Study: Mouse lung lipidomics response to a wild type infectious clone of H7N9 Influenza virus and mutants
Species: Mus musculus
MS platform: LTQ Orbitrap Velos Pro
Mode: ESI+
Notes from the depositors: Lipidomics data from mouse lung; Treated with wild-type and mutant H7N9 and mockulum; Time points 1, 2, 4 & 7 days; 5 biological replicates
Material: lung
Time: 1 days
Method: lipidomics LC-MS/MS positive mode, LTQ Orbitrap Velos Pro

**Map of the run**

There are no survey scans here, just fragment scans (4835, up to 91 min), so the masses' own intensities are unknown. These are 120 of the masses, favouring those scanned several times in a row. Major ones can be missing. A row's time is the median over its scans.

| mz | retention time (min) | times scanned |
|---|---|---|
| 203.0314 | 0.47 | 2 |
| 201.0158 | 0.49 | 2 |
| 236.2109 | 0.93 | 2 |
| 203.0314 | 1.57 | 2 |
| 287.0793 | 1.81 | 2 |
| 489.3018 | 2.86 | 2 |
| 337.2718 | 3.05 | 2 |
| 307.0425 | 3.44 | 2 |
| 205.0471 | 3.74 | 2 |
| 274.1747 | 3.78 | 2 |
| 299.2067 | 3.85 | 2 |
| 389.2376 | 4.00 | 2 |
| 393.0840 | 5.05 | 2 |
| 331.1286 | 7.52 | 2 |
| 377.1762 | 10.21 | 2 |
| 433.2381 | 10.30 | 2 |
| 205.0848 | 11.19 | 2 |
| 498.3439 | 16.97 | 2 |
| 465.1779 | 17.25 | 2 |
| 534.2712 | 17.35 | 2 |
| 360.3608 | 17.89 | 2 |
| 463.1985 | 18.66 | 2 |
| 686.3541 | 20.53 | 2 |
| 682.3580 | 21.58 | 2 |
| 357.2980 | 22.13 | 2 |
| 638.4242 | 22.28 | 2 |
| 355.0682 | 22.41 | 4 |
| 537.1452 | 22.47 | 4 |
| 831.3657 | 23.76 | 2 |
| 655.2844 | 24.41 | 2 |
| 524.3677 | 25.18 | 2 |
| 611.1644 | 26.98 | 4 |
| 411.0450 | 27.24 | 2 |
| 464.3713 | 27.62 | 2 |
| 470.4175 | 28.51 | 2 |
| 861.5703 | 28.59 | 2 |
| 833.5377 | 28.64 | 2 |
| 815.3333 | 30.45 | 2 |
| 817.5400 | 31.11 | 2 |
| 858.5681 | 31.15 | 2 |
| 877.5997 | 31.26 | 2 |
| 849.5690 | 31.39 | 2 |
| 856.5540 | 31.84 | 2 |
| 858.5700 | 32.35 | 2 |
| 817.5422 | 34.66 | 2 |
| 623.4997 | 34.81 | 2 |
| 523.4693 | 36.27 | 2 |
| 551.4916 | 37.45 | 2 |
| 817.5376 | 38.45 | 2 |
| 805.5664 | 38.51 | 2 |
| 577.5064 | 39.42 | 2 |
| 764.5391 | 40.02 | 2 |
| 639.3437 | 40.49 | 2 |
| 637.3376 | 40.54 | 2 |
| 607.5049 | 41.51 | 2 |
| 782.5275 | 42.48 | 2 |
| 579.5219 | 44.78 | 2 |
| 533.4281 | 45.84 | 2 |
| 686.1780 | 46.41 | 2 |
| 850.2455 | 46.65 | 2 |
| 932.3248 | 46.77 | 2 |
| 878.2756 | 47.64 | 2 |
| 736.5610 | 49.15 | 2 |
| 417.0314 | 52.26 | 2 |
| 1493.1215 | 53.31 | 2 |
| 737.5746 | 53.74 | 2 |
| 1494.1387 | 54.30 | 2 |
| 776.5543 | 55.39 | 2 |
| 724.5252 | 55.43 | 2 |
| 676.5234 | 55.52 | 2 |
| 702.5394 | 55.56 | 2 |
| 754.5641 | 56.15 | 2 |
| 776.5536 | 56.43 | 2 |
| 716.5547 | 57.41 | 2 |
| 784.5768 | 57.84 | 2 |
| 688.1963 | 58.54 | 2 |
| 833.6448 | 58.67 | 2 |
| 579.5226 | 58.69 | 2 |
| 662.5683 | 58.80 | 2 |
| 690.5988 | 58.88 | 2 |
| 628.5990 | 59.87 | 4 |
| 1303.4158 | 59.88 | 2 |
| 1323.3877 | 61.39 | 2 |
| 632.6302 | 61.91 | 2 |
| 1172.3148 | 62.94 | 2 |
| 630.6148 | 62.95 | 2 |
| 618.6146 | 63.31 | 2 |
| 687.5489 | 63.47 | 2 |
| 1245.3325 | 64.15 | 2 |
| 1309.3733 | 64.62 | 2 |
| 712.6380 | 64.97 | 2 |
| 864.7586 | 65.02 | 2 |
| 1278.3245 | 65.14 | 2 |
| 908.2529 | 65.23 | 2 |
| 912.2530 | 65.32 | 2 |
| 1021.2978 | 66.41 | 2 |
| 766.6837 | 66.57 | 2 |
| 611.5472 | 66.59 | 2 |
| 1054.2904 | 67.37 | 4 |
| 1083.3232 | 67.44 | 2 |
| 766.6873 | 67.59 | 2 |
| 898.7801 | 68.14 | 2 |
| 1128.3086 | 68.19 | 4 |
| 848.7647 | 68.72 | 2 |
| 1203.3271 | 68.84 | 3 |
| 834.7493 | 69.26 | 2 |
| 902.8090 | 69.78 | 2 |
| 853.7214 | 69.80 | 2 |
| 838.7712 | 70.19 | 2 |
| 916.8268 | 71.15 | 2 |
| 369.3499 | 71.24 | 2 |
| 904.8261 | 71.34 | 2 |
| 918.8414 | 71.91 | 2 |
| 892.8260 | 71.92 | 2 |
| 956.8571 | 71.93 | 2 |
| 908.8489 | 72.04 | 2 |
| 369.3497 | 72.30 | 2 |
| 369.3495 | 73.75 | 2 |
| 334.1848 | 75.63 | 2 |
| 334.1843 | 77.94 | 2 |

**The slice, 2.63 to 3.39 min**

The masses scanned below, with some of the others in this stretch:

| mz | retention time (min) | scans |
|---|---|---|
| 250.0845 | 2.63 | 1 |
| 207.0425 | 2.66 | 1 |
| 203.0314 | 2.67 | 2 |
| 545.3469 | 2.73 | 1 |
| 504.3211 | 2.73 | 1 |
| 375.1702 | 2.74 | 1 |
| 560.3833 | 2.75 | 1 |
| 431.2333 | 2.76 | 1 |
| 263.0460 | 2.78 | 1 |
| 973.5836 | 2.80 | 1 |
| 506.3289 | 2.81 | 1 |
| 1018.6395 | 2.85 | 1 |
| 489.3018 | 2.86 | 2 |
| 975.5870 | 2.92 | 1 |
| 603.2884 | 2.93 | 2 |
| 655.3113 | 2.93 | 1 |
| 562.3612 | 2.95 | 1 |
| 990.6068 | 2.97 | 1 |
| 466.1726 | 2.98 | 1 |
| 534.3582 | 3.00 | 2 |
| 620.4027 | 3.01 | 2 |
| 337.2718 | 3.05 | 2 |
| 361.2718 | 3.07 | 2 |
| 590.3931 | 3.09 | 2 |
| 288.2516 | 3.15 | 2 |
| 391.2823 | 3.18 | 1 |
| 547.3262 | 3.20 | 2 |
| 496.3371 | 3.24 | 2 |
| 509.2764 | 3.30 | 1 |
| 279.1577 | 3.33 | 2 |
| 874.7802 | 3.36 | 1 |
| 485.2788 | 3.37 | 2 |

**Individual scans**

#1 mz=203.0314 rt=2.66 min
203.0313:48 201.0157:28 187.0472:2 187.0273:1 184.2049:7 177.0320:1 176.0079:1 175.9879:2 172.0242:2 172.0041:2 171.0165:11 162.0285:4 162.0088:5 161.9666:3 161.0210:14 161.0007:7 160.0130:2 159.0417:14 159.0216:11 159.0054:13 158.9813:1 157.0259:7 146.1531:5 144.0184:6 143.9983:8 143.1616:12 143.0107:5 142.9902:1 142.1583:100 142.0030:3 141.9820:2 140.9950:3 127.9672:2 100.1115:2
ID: Precursor loses C2H2O to 161.0210, CO2 to 159.0417.

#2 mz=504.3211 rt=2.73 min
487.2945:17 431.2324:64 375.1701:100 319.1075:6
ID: Best ion formula, uncertain: C29H47NO4P+.
Peaks: 319.1075 = C17H20O4P+ (C12H27N lost); 375.1701 = C21H28O4P+ (C8H19N lost); 431.2324 = C25H36O4P+ (C4H11N lost); 487.2945 = C29H44O4P+ (NH3 lost)
Possible structures for C29H43O4P [M+NH4]+ (probability): CC(C)(C)c1cc2c(c(C(C)(C)C)c1)OP(=O)(O)Oc1c(cc(C(C)(C)C)cc1C(C)(C)C)C2 0.29; something else 0.71

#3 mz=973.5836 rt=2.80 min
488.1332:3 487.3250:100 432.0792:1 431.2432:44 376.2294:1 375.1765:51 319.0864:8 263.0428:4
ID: Best ion formula, uncertain: C58H87O8P2+. This ion alone may not settle the call.

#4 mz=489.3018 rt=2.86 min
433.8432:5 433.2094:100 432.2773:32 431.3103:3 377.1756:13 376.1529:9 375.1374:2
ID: Best ion formula, uncertain: C29H44O4P+. What was isolated is the M+2 isotope of that ion.

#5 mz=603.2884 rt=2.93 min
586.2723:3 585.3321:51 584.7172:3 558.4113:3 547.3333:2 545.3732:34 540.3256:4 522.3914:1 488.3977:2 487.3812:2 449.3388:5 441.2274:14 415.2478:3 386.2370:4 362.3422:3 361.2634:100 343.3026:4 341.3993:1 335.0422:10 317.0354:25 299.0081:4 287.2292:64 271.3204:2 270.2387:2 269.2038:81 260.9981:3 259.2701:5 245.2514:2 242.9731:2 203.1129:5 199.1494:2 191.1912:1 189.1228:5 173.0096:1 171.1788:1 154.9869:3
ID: Best ion formula, uncertain: C29H48O11P+. This scan alone may not settle the call.

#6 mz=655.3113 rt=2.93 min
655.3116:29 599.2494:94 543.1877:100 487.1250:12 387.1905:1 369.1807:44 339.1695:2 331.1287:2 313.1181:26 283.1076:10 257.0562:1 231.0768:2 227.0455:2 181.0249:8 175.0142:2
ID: Precursor loses C4H8 to 599.2494. Candidate ion formulas, none certain: C40H44N2NaO5+ 0.31.

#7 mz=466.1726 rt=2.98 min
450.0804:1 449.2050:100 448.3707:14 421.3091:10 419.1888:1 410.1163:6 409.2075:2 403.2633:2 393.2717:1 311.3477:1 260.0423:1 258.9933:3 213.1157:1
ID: Best ion formula, uncertain: C19H34NO8P2+. This ion alone may not settle the call. Some main peaks are unassigned, so the spectrum may be mixed.

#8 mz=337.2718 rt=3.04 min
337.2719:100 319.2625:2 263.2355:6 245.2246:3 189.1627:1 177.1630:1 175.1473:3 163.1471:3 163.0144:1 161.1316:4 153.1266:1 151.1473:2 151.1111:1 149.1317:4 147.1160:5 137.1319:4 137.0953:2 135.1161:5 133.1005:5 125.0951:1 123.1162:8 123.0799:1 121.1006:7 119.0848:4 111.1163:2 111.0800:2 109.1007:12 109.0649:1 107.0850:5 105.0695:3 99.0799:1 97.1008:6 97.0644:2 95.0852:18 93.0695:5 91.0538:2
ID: Likely the lipid MG 18:2 (C21H38O4, [M+H-H2O]+).
Peaks: 91.0538 = C7H7+; 93.0695 = C7H9+; 95.0852 = C7H11+; 97.0644 = C6H9O+; 97.1008 = C7H13+; 99.0799 = C6H11O+; 105.0695 = C8H9+; 107.0850 = C8H11+; 109.0649 = C7H9O+; 109.1007 = C8H13+; 111.0800 = C7H11O+; 111.1163 = C8H15+; 119.0848 = C9H11+; 121.1006 = C9H13+; 123.0799 = C8H11O+; 123.1162 = C9H15+; 125.0951 = C8H13O+; 133.1005 = C10H13+; 135.1161 = C10H15+; 137.0953 = C9H13O+; 137.1319 = C10H17+; 147.1160 = C11H15+ (C10H22O3 lost); 149.1317 = C11H17+ (C10H20O3 lost); 151.1111 = C10H15O+ (C11H22O2 lost); 151.1473 = C11H19+ (C10H18O3 lost); 153.1266 = C10H17O+ (C11H20O2 lost); 161.1316 = C12H17+ (C9H20O3 lost); 163.1471 = C12H19+ (C9H18O3 lost); 175.1473 = C13H19+ (C8H18O3 lost); 177.1630 = C13H21+ (C8H16O3 lost); 189.1627 = C14H21+ (C7H16O3 lost); 245.2246 = C18H29+ (C3H8O3 lost); 263.2355 = C18H31O+ (C3H6O2 lost); 319.2625 = C21H35O2+ (H2O lost); 337.2719 = C21H37O3+ (precursor)

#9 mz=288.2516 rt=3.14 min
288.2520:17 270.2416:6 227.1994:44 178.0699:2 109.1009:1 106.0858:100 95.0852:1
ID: Likely Lauryl diethanolamide, CCCCCCCCCCCC(=O)N(CCO)CCO or a close isomer (C16H33NO3, [M+H]+). Likely class: Fatty Acyls.
Peaks: 106.0858 = C4H12NO2+ (C12H22O lost); 227.1994 = C14H27O2+ (C2H7NO lost); 270.2416 = C16H32NO2+ (H2O lost); 288.2520 = C16H34NO3+ (precursor)
Possible structures for C16H33NO3 [M+H]+ (probability): Lauryl diethanolamide, CCCCCCCCCCCC(=O)N(CCO)CCO 0.43; something else 0.57

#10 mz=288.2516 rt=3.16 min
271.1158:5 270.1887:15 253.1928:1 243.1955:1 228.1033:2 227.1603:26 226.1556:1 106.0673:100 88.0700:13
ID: The ion is C16H34NO3+. This scan alone may not settle the call. Some main peaks are unassigned, so the spectrum may be mixed.

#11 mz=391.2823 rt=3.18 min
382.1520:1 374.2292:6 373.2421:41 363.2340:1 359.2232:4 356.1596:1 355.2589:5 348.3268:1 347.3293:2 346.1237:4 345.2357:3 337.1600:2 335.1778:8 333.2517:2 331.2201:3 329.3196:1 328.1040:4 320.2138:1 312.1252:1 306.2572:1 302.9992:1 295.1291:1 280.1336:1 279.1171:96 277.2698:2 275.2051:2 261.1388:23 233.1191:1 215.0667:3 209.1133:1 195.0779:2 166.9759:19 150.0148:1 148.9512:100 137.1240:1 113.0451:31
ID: Best ion formula, uncertain: C24H39O4+. This scan alone may not settle the call. Some main peaks are unassigned, so the spectrum may be mixed.

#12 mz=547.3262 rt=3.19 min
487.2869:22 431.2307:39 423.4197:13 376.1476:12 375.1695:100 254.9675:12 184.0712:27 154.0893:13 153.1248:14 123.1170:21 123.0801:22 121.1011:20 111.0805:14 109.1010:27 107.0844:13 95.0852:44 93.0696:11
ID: Low-mass fragments fit 123.1170 C9H15+, 123.0801 C8H11O+, 121.1011 C9H13+, 111.0805 C7H11O+, 109.1010 C8H13+, 107.0844 C8H11+, 95.0852 C7H11+, 93.0696 C7H9+.

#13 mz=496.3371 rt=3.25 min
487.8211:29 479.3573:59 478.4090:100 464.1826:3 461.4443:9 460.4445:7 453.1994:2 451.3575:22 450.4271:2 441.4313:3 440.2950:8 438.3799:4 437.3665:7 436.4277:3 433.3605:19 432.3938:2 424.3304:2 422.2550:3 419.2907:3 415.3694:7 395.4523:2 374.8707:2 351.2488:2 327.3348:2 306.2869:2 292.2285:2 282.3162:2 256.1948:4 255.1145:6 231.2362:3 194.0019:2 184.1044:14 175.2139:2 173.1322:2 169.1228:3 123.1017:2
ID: Best ion formula, uncertain: C24H51NO7P+. Some main peaks are unassigned, so the spectrum may be mixed.

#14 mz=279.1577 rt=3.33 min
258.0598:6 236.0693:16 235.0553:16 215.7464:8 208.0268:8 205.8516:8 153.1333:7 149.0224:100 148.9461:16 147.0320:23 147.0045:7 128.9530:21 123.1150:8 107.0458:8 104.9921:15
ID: C16H23O4+; most likely C16H22O4 as [M+H]+. No structure assigned.

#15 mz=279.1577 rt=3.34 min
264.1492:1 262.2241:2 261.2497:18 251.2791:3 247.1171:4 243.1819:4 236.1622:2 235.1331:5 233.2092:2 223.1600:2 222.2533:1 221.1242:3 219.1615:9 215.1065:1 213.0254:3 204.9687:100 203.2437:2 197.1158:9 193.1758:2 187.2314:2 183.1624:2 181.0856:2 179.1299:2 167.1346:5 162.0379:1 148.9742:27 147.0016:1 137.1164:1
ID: Best ion formula, uncertain: C16H23O4+. This scan alone may not settle the call. Some main peaks are unassigned, so the spectrum may be mixed.

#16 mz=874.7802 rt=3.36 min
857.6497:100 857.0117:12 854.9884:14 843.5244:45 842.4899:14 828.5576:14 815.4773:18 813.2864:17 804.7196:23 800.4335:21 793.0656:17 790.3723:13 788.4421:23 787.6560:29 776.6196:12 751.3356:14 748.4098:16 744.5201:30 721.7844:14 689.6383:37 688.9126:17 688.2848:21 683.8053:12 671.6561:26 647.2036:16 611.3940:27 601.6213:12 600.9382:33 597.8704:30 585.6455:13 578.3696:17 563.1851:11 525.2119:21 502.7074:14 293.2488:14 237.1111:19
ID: Best ion formula, uncertain: C55H104NO6+. Some main peaks are unassigned, so the spectrum may be mixed.

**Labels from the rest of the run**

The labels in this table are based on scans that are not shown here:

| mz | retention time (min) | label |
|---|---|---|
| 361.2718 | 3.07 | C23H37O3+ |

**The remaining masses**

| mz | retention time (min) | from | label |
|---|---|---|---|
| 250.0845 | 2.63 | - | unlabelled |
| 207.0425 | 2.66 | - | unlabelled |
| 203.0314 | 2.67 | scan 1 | unlabelled |
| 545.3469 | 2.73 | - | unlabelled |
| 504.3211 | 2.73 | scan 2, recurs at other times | tentatively C29H47NO4P+ (perhaps background, or a peak's tail) |
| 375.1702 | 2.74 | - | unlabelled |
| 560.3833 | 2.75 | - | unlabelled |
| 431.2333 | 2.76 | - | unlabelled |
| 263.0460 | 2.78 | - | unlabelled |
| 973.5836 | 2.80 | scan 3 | tentatively C58H87O8P2+ |
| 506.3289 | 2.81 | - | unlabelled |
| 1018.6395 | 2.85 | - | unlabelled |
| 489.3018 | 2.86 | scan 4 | perhaps an isotope peak of C29H44O4P+ |
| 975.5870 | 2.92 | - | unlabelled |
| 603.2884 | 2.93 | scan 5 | tentatively C29H48O11P+ |
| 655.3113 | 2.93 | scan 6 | unlabelled |
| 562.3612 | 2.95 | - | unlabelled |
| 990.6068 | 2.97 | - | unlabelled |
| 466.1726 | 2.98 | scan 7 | tentatively C19H34NO8P2+ (the spectrum may be mixed) |
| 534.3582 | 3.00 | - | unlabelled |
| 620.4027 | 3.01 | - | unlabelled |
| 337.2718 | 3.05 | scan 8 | likely MG 18:2, C21H38O4 [M+H-H2O]+ |
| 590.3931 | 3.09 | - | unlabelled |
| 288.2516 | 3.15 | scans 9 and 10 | likely Lauryl diethanolamide or an isomer, C16H33NO3 [M+H]+, usually a lab contaminant |
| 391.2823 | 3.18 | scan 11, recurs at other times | tentatively C24H39O4+ (the spectrum may be mixed) (perhaps background, or a peak's tail) |
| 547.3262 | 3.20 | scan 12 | unlabelled |
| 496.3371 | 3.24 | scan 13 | tentatively C24H51NO7P+ (the spectrum may be mixed) |
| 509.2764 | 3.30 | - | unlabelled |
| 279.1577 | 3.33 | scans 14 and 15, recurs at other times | probably C16H22O4 [M+H]+ (perhaps background, or a peak's tail) |
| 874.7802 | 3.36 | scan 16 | tentatively C55H104NO6+ (the spectrum may be mixed) |
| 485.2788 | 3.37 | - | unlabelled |